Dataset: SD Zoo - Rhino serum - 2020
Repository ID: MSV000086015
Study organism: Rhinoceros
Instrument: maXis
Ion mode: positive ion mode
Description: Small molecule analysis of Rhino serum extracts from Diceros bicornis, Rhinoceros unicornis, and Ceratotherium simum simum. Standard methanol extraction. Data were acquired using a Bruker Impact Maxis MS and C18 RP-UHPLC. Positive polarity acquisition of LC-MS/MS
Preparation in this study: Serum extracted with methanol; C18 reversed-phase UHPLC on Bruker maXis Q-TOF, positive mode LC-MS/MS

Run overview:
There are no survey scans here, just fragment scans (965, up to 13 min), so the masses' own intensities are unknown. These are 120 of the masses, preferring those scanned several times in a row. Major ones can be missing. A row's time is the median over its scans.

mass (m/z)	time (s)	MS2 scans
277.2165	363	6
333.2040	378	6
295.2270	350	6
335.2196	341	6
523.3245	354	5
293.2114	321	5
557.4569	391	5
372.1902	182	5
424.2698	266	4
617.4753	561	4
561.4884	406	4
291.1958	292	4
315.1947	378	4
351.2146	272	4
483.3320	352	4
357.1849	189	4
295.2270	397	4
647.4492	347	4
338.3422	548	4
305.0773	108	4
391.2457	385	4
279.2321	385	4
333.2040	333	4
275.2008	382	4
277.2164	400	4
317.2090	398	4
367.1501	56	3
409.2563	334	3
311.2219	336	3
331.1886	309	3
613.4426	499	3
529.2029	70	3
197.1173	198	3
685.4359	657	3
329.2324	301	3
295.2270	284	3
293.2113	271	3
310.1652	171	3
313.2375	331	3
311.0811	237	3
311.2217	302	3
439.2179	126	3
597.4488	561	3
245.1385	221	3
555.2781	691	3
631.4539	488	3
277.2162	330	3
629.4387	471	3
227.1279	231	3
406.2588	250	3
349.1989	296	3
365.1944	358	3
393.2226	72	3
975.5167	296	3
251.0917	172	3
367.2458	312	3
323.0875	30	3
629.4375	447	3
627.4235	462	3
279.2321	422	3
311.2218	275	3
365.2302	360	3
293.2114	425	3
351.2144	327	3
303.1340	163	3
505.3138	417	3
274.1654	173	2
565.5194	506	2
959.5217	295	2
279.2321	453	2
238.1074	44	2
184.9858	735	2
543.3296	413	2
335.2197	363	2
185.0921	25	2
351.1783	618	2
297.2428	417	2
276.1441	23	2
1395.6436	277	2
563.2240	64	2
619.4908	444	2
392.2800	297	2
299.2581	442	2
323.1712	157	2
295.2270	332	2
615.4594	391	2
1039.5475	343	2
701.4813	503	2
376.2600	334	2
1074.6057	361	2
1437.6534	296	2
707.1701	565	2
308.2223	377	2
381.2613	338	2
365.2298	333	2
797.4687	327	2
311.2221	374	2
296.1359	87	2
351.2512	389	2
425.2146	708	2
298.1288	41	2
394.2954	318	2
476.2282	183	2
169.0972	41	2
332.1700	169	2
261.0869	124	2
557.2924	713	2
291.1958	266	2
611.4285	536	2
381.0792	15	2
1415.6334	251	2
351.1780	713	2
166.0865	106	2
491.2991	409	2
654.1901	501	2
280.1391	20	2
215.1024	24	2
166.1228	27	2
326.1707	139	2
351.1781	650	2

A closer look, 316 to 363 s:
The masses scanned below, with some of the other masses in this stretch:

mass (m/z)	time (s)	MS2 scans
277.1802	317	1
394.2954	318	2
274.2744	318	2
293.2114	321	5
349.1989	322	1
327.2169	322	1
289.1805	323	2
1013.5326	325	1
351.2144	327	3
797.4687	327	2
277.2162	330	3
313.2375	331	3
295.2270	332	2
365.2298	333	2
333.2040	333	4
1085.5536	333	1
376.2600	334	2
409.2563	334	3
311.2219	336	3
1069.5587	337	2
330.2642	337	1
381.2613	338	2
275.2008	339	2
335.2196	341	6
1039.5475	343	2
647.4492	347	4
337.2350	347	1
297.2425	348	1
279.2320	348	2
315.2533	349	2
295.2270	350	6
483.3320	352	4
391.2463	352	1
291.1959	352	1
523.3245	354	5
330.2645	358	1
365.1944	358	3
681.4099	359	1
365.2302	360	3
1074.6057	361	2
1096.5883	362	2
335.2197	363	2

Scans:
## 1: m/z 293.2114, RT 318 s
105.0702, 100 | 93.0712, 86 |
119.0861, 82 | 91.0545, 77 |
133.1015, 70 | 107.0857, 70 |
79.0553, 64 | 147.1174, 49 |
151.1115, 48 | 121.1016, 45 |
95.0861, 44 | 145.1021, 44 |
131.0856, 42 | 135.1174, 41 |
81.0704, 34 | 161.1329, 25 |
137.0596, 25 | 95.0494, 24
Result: Likely formula C18H28O3 ([M+H]+, ion C18H29O3+).
Assigned peaks:
  161.1329 C12H17+
  151.1115 C10H15O+
  147.1174 C11H15+
  145.1021 C11H13+
  137.0596 C8H9O2+
  135.1174 C10H15+
  133.1015 C10H13+
  131.0856 C10H11+
  121.1016 C9H13+
  119.0861 C9H11+
  107.0857 C8H11+
  105.0702 C8H9+
  95.0861 C7H11+
  95.0494 C6H7O+
  91.0545 C7H7+
  81.0704 C6H9+
  79.0553 C6H7+

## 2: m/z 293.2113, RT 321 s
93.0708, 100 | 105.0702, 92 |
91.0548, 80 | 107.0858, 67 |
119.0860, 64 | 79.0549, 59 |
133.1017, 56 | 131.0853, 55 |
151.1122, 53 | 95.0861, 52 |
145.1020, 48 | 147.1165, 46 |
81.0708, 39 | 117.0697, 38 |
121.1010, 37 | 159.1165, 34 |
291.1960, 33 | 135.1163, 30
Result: Likely formula C18H28O3 ([M+H]+, ion C18H29O3+).
Assigned peaks:
  159.1165 C12H15+
  151.1122 C10H15O+
  147.1165 C11H15+
  145.1020 C11H13+
  135.1163 C10H15+
  133.1017 C10H13+
  131.0853 C10H11+
  121.1010 C9H13+
  119.0860 C9H11+
  117.0697 C9H9+
  107.0858 C8H11+
  105.0702 C8H9+
  95.0861 C7H11+
  93.0708 C7H9+
  91.0548 C7H7+
  81.0708 C6H9+
  79.0549 C6H7+

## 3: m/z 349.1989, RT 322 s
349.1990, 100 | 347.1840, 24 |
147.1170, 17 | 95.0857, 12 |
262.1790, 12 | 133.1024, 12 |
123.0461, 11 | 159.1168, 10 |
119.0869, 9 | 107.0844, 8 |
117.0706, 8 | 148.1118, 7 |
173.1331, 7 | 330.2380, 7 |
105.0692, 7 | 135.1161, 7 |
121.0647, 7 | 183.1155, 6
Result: The ion is C18H30NaO5+. Another ion of the same compound would help confirm this.

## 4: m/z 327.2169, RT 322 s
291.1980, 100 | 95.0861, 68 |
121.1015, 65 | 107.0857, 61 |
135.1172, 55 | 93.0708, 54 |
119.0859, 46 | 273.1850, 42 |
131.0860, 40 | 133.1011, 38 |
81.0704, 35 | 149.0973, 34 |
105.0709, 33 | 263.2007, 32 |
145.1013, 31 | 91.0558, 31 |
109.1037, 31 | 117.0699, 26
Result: The ion is C18H31O5+.
Assigned peaks:
  273.1850 C18H25O2+ loss of 3 H2O
  263.2007 C17H27O2+ loss of CH2O2 + H2O
  149.0973 C10H13O+
  145.1013 C11H13+
  135.1172 C10H15+
  133.1011 C10H13+
  131.0860 C10H11+
  121.1015 C9H13+
  119.0859 C9H11+
  117.0699 C9H9+
  107.0857 C8H11+
  105.0709 C8H9+
  95.0861 C7H11+
  93.0708 C7H9+
  81.0704 C6H9+

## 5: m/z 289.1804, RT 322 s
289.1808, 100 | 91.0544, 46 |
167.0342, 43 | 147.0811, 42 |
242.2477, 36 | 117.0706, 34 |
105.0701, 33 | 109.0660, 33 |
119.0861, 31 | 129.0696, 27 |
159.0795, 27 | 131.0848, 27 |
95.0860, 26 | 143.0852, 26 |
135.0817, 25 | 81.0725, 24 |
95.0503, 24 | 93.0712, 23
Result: The ion is C18H25O3+.
Assigned peaks:
  289.1808 C18H25O3+ (precursor)
  147.0811 C10H11O+
  143.0852 C11H11+
  135.0817 C9H11O+
  129.0696 C10H9+
  119.0861 C9H11+
  117.0706 C9H9+
  109.0660 C7H9O+
  105.0701 C8H9+
  95.0860 C7H11+
  95.0503 C6H7O+
  91.0544 C7H7+

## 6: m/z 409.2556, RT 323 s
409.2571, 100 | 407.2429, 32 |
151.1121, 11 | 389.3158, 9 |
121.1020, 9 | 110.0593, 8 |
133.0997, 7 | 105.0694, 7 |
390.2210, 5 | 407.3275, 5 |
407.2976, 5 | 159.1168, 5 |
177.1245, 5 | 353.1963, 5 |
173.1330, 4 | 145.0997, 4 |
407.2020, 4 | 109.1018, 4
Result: Ion formula probably C21H38NaO6+. This scan alone may not settle the call.

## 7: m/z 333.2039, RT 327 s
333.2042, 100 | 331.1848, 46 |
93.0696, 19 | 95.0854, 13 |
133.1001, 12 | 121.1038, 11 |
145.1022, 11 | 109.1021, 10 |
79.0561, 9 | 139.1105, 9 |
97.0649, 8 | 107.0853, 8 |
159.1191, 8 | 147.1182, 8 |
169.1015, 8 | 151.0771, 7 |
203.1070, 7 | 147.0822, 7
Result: Ion formula probably C18H30NaO4+. This scan alone may not settle the call.
Assigned peaks:
  333.2042 C18H30NaO4+ (precursor)
  169.1015 C13H13+
  147.1182 C11H15+
  145.1022 C11H13+
  139.1105 C7H16NaO+
  109.1021 C8H13+
  107.0853 C8H11+
  97.0649 C6H9O+
  95.0854 C7H11+
  93.0696 C7H9+

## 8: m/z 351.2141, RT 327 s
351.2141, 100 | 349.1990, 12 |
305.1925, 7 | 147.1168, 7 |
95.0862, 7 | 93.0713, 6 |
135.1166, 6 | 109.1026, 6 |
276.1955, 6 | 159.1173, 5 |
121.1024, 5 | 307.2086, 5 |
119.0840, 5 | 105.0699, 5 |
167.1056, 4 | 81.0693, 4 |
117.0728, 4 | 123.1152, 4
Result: Ion formula probably C18H32NaO5+. This scan alone may not settle the call.

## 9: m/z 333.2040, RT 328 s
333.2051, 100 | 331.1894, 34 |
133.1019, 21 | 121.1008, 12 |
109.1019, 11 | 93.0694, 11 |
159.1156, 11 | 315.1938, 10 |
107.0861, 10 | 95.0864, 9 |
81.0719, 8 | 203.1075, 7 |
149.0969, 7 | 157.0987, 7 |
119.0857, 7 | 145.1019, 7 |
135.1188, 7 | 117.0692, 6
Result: Ion formula probably C18H30NaO4+.
Assigned peaks:
  333.2051 C18H30NaO4+ (precursor)
  315.1938 C18H28NaO3+ loss of H2O
  149.0969 C10H13O+
  145.1019 C11H13+
  133.1019 C10H13+
  121.1008 C9H13+
  119.0857 C9H11+
  109.1019 C8H13+
  107.0861 C8H11+
  95.0864 C7H11+
  93.0694 C7H9+

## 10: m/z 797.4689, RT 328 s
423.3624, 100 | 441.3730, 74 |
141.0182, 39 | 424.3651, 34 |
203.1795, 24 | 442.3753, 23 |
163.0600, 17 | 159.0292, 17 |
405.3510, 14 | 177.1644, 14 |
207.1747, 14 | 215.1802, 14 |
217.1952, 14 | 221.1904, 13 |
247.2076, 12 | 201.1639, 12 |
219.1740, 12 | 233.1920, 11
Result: Tentatively Soyasaponin III, CC1(C)CC(O)C2(C)CCC3(C)C(=CCC4C5(C)CCC(OC6OC(C(=O)O)C(O)C(O)C6OC6OC(CO)C(O)C(O)C6O)C(C)(CO)C5CCC43C)C2C1 or a related isomer (C42H68O14, [M+H]+). Likely class: Prenol lipids.
Assigned peaks:
  441.3730 C30H49O2+
  423.3624 C30H47O+
  221.1904 C15H25O+
  219.1740 C15H23O+
  217.1952 C16H25+
  215.1802 C16H23+
  207.1747 C14H23O+
  203.1795 C15H23+
  201.1639 C15H21+
  177.1644 C13H21+
  163.0600 C6H11O5+
  159.0292 C6H7O5+
  141.0182 C6H5O4+

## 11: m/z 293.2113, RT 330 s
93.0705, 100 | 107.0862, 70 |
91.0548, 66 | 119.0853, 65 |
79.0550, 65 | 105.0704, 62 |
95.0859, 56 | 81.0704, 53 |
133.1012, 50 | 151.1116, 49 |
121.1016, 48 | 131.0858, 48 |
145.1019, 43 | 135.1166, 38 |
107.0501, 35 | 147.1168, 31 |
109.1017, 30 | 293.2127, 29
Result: The ion is C18H29O3+.
Assigned peaks:
  293.2127 C18H29O3+ (precursor)
  151.1116 C10H15O+
  147.1168 C11H15+
  145.1019 C11H13+
  135.1166 C10H15+
  133.1012 C10H13+
  131.0858 C10H11+
  121.1016 C9H13+
  119.0853 C9H11+
  109.1017 C8H13+
  107.0862 C8H11+
  107.0501 C7H7O+
  105.0704 C8H9+
  95.0859 C7H11+
  93.0705 C7H9+
  91.0548 C7H7+
  81.0704 C6H9+
  79.0550 C6H7+

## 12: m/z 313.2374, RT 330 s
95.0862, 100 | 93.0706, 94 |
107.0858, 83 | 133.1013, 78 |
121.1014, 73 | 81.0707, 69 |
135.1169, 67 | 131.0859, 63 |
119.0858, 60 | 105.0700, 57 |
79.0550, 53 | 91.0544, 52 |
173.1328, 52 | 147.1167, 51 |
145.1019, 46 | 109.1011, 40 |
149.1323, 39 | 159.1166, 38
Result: The ion is C18H33O4+.
Assigned peaks:
  159.1166 C12H15+
  149.1323 C11H17+
  147.1167 C11H15+
  145.1019 C11H13+
  135.1169 C10H15+
  133.1013 C10H13+
  131.0859 C10H11+
  121.1014 C9H13+
  119.0858 C9H11+
  109.1011 C8H13+
  107.0858 C8H11+
  105.0700 C8H9+
  95.0862 C7H11+
  93.0706 C7H9+
  91.0544 C7H7+
  81.0707 C6H9+
  79.0550 C6H7+

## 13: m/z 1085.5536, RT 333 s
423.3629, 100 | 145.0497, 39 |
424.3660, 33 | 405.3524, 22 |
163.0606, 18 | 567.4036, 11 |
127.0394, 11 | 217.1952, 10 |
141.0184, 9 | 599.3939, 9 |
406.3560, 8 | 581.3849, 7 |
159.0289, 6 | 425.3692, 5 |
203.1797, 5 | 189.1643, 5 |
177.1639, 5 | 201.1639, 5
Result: [M+H]+ of C54H84O22; probably CC1=C(O)C(=O)CC(OC2CC(C)(C)CC3C4=CCC5C6(C)CCC(OC7OC(C(=O)O)C(O)C(O)C7OC7OC(CO)C(O)C(O)C7OC7OC(CO)C(O)C(O)C7O)C(C)(CO)C6CCC5(C)C4(C)CCC23C)O1 or a near isomer. Likely class: Prenol lipids.
Assigned peaks:
  423.3629 C30H47O+
  405.3524 C30H45+
  217.1952 C16H25+
  203.1797 C15H23+
  201.1639 C15H21+
  189.1643 C14H21+
  177.1639 C13H21+
  163.0606 C6H11O5+
  159.0289 C6H7O5+
  145.0497 C6H9O4+
  141.0184 C6H5O4+
  127.0394 C6H7O3+

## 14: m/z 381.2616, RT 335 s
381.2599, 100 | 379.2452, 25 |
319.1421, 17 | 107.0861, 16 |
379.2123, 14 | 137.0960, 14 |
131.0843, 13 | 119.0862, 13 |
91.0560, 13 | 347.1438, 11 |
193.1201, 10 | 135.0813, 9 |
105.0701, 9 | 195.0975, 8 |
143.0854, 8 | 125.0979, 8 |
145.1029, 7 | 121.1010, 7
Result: Fragments with one fitting formula: 143.0854 C11H11+, 137.0960 C9H13O+, 119.0862 C9H11+, 107.0861 C8H11+, 105.0701 C8H9+. Formula: undetermined. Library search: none.

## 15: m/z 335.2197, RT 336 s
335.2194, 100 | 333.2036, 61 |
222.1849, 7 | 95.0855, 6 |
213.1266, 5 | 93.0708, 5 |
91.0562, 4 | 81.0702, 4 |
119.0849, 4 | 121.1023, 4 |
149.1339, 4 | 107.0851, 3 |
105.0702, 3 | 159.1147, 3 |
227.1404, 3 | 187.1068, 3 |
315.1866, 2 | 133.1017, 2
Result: Ion formula probably C18H32NaO4+.

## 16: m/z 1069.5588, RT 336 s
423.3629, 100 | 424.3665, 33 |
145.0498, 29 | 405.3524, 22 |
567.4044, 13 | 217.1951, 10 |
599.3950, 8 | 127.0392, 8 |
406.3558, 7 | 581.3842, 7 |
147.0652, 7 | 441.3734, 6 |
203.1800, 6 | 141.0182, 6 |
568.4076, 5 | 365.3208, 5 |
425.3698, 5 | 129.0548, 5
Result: [M+H]+ of C54H84O21; probably Soyasaponin bg, CC1=C(O)C(=O)CC(OC2CC(C)(C)CC3C4=CCC5C6(C)CCC(OC7OC(C(=O)O)C(O)C(O)C7OC7OC(CO)C(O)C(O)C7OC7OC(C)C(O)C(O)C7O)C(C)(CO)C6CCC5(C)C4(C)CCC23C)O1 or a near isomer.
Assigned peaks:
  599.3950 C36H55O7+
  441.3734 C30H49O2+
  423.3629 C30H47O+
  405.3524 C30H45+
  365.3208 C27H41+
  217.1951 C16H25+
  203.1800 C15H23+
  147.0652 C6H11O4+
  145.0498 C6H9O4+
  141.0182 C6H5O4+
  129.0548 C6H9O3+
  127.0392 C6H7O3+

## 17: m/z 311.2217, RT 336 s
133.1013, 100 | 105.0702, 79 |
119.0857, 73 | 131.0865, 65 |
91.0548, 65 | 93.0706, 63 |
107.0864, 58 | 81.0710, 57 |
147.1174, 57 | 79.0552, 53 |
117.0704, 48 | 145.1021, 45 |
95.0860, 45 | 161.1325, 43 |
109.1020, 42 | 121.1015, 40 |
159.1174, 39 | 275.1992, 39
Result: The ion is C18H31O4+.
Assigned peaks:
  161.1325 C12H17+
  159.1174 C12H15+
  147.1174 C11H15+
  145.1021 C11H13+
  133.1013 C10H13+
  131.0865 C10H11+
  121.1015 C9H13+
  119.0857 C9H11+
  117.0704 C9H9+
  109.1020 C8H13+
  107.0864 C8H11+
  105.0702 C8H9+
  95.0860 C7H11+
  93.0706 C7H9+
  91.0548 C7H7+
  81.0710 C6H9+
  79.0552 C6H7+

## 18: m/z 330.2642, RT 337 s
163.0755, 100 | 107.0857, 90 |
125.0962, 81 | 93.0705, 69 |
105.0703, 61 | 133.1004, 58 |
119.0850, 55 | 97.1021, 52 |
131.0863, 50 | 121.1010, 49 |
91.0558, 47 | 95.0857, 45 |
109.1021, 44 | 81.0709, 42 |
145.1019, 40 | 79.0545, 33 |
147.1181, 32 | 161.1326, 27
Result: Likely formula C18H32O4 ([M+NH4]+, ion C18H36NO4+).
Assigned peaks:
  163.0755 C10H11O2+
  161.1326 C12H17+
  147.1181 C11H15+
  145.1019 C11H13+
  131.0863 C10H11+
  125.0962 C8H13O+
  121.1010 C9H13+
  119.0850 C9H11+
  109.1021 C8H13+
  107.0857 C8H11+
  105.0703 C8H9+
  97.1021 C7H13+
  95.0857 C7H11+
  93.0705 C7H9+
  81.0709 C6H9+
  79.0545 C6H7+

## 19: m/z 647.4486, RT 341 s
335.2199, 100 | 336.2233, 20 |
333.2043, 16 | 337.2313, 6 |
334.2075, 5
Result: Ion formula probably C36H64NaO8+.
Assigned peaks:
  335.2199 C18H32NaO4+
  333.2043 C18H30NaO4+

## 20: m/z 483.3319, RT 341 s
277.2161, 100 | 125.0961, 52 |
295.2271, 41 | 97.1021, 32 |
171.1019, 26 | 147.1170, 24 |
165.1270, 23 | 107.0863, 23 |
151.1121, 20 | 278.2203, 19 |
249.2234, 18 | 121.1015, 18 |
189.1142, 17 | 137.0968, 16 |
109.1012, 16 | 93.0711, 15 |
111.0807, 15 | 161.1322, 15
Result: Ion formula probably C27H47O7+. This spectrum alone may not be enough to confirm it.
Assigned peaks:
  295.2271 C18H31O3+
  277.2161 C18H29O2+
  171.1019 C9H15O3+
  165.1270 C11H17O+
  161.1322 C12H17+
  151.1121 C10H15O+
  147.1170 C11H15+
  137.0968 C9H13O+
  125.0961 C8H13O+
  121.1015 C9H13+
  111.0807 C7H11O+
  109.1012 C8H13+
  107.0863 C8H11+
  97.1021 C7H13+
  93.0711 C7H9+

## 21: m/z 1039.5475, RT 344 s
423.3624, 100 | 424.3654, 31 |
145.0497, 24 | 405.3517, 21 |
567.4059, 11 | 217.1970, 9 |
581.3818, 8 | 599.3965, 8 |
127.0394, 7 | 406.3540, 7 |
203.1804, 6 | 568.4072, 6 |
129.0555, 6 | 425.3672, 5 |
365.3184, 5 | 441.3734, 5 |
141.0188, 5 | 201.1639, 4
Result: [M+H]+ of C53H82O20; probably 3-Rha(1-2)Ara(1-2)GluA-22-DDMP Soyasaponenol B (NMR), CC1=C(O)C(=O)CC(OC2CC(C)(C)CC3C4=CCC5C6(C)CCC(OC7OC(C(=O)O)C(O)C(O)C7OC7OCC(O)C(O)C7OC7OC(C)C(O)C(O)C7O)C(C)(CO)C6CCC5(C)C4(C)CCC23C)O1 or a near isomer. Likely class: Organooxygen compounds.
Assigned peaks:
  599.3965 C36H55O7+
  441.3734 C30H49O2+
  423.3624 C30H47O+
  405.3517 C30H45+
  203.1804 C15H23+
  201.1639 C15H21+
  145.0497 C6H9O4+
  141.0188 C6H5O4+
  129.0555 C6H9O3+
  127.0394 C6H7O3+

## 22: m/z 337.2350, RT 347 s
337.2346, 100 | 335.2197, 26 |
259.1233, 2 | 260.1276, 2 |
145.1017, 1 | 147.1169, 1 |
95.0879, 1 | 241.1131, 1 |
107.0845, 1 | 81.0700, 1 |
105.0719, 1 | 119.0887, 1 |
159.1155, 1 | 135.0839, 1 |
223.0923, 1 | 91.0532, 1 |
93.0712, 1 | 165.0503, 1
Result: Ion formula probably C18H34NaO4+.

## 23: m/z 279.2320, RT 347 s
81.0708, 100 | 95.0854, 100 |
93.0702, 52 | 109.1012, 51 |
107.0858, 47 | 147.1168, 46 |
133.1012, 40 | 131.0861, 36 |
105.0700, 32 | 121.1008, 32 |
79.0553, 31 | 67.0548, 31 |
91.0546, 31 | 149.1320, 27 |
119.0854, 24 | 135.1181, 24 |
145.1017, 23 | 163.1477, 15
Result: The ion is C18H31O2+. Likely class: Fatty Acyls.
Assigned peaks:
  163.1477 C12H19+
  149.1320 C11H17+
  147.1168 C11H15+
  145.1017 C11H13+
  135.1181 C10H15+
  133.1012 C10H13+
  131.0861 C10H11+
  121.1008 C9H13+
  119.0854 C9H11+
  109.1012 C8H13+
  107.0858 C8H11+
  105.0700 C8H9+
  95.0854 C7H11+
  93.0702 C7H9+
  91.0546 C7H7+
  81.0708 C6H9+
  79.0553 C6H7+
  67.0548 C5H7+

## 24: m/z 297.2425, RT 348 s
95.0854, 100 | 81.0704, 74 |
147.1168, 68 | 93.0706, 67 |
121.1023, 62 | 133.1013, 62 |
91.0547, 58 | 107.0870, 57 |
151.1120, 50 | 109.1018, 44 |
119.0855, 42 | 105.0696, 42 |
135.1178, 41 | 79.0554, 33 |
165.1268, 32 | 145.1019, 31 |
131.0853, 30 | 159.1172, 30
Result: The ion is C18H33O3+.
Assigned peaks:
  159.1172 C12H15+
  151.1120 C10H15O+
  147.1168 C11H15+
  145.1019 C11H13+
  135.1178 C10H15+
  133.1013 C10H13+
  131.0853 C10H11+
  121.1023 C9H13+
  119.0855 C9H11+
  109.1018 C8H13+
  105.0696 C8H9+
  95.0854 C7H11+
  93.0706 C7H9+
  91.0547 C7H7+
  81.0704 C6H9+
  79.0554 C6H7+

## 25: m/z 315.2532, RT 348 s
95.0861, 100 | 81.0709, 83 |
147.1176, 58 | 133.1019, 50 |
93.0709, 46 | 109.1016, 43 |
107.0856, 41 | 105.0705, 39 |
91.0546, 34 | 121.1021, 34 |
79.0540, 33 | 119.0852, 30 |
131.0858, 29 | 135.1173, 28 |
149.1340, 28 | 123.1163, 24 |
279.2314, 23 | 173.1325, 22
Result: Likely formula C18H34O4 ([M+H]+, ion C18H35O4+).
Assigned peaks:
  173.1325 C13H17+
  147.1176 C11H15+
  135.1173 C10H15+
  133.1019 C10H13+
  131.0858 C10H11+
  123.1163 C9H15+
  121.1021 C9H13+
  119.0852 C9H11+
  109.1016 C8H13+
  107.0856 C8H11+
  105.0705 C8H9+
  95.0861 C7H11+
  93.0709 C7H9+
  91.0546 C7H7+
  81.0709 C6H9+
  79.0540 C6H7+

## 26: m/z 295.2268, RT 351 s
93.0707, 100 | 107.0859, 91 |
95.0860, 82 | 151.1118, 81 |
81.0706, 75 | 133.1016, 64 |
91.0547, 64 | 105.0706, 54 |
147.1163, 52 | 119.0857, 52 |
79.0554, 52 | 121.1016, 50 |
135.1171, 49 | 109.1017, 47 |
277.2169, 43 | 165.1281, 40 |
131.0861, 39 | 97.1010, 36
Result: Likely formula C18H30O3 ([M+H]+, ion C18H31O3+).
Assigned peaks:
  277.2169 C18H29O2+ loss of H2O
  165.1281 C11H17O+
  151.1118 C10H15O+
  147.1163 C11H15+
  135.1171 C10H15+
  133.1016 C10H13+
  131.0861 C10H11+
  121.1016 C9H13+
  119.0857 C9H11+
  109.1017 C8H13+
  107.0859 C8H11+
  105.0706 C8H9+
  97.1010 C7H13+
  95.0860 C7H11+
  93.0707 C7H9+
  91.0547 C7H7+
  81.0706 C6H9+
  79.0554 C6H7+

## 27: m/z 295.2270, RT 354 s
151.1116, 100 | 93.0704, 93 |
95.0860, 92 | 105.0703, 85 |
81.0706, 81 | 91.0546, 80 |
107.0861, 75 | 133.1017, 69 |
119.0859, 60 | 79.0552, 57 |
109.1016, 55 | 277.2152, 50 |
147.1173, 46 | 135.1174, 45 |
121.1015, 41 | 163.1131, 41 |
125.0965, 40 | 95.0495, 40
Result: A weak lead: FA 18:3;O, C18H30O3, [M+H]+.
Assigned peaks:
  163.1131 C11H15O+
  151.1116 C10H15O+
  147.1173 C11H15+
  135.1174 C10H15+
  133.1017 C10H13+
  125.0965 C8H13O+
  121.1015 C9H13+
  119.0859 C9H11+
  109.1016 C8H13+
  107.0861 C8H11+
  105.0703 C8H9+
  95.0860 C7H11+
  95.0495 C6H7O+
  93.0704 C7H9+
  91.0546 C7H7+
  81.0706 C6H9+
  79.0552 C6H7+

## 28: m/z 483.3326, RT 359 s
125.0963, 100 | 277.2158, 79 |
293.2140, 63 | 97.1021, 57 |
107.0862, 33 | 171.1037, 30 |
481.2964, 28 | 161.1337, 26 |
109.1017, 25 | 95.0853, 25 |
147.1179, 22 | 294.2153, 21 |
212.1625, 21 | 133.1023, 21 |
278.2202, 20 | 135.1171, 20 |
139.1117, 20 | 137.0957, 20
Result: Fragments with one fitting formula: 139.1117 C9H15O+, 135.1171 C10H15+, 125.0963 C8H13O+, 109.1017 C8H13+, 107.0862 C8H11+. Formula: undetermined. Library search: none.

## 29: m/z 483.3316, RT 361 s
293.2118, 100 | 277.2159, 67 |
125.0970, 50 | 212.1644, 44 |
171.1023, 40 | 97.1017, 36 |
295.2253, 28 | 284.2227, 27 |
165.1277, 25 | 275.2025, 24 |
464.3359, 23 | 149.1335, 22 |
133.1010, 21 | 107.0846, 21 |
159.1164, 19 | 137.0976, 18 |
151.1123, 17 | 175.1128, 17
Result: Ion formula probably C27H47O7+. This spectrum alone may not be enough to confirm it.
Assigned peaks:
  293.2118 C18H29O3+
  175.1128 C12H15O+
  171.1023 C9H15O3+
  165.1277 C11H17O+
  159.1164 C12H15+
  151.1123 C10H15O+
  149.1335 C11H17+
  133.1010 C10H13+
  125.0970 C8H13O+
  97.1017 C7H13+

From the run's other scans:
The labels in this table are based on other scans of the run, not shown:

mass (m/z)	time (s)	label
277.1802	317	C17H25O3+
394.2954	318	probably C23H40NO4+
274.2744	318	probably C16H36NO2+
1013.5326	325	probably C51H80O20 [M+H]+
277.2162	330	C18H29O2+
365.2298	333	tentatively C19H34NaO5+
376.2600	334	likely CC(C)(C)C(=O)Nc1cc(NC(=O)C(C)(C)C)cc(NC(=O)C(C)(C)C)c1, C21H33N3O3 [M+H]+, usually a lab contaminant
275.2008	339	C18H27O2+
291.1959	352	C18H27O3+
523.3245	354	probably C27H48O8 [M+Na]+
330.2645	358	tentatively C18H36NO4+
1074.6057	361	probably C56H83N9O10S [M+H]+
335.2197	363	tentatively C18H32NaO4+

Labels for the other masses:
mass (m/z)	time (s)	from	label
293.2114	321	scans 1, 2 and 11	probably C18H28O3 [M+H]+
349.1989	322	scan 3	probably C18H30NaO5+
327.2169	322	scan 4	C18H31O5+
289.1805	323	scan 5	C18H25O3+
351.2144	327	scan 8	tentatively C18H32NaO5+
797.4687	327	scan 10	tentatively Soyasaponin III or an isomer, C42H68O14 [M+H]+
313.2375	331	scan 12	C18H33O4+
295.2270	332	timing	probably [M+H-H2O]+ of the molecule that gives 330.2642 (C18H32O4)
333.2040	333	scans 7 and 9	tentatively C18H30NaO4+
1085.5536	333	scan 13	likely CC1=C(O)C(=O)CC(OC2CC(C)(C)CC3C4=CCC5C6(C)CCC(OC7OC(C(=O)O)C(O)C(O)C7OC7OC(CO)C(O)C(O)C7OC7OC(CO)C(O)C(O)C7O)C(C)(CO)C6CCC5(C)C4(C)CCC23C)O1 or an isomer, C54H84O22 [M+H]+
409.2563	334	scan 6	tentatively C21H38NaO6+
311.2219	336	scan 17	C18H31O4+
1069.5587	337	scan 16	likely Soyasaponin bg or an isomer, C54H84O21 [M+H]+
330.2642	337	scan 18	probably C18H32O4 [M+NH4]+
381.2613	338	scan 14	not assigned
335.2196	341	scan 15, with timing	probably [M+Na]+ of the molecule that gives 330.2642 (C18H32O4)
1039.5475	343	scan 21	likely 3-Rha(1-2)Ara(1-2)GluA-22-DDMP Soyasaponenol B (NMR) or an isomer, C53H82O20 [M+H]+
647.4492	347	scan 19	tentatively C36H64NaO8+
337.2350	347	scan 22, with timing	probably [M+Na]+ of the molecule that gives 315.2533 (C18H34O4)
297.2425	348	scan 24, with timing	probably [M+H-H2O]+ of the molecule that gives 315.2533 (C18H34O4)
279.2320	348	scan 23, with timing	probably [M+H-2H2O]+ of the molecule that gives 315.2533 (C18H34O4)
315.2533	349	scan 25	probably C18H34O4 [M+H]+
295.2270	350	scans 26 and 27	tentatively FA 18:3;O, C18H30O3 [M+H]+
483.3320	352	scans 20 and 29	tentatively C27H47O7+
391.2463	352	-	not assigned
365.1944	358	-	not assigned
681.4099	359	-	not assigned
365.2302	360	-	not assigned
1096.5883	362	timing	probably [M+Na]+ of the molecule that gives 1074.6057 (C56H83N9O10S)

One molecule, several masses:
- At 337 s, 3 masses probably come from one molecule, C18H32O4: 330.2642 [M+NH4]+, 335.2196 [M+Na]+ and 295.2270 [M+H-H2O]+.
- At 349 s, 4 masses probably come from one molecule, C18H34O4: 315.2533 [M+H]+, 337.2350 [M+Na]+, 297.2425 [M+H-H2O]+ and 279.2320 [M+H-2H2O]+.
- At 361 s, 2 masses probably come from one molecule, C56H83N9O10S: 1074.6057 [M+H]+ and 1096.5883 [M+Na]+.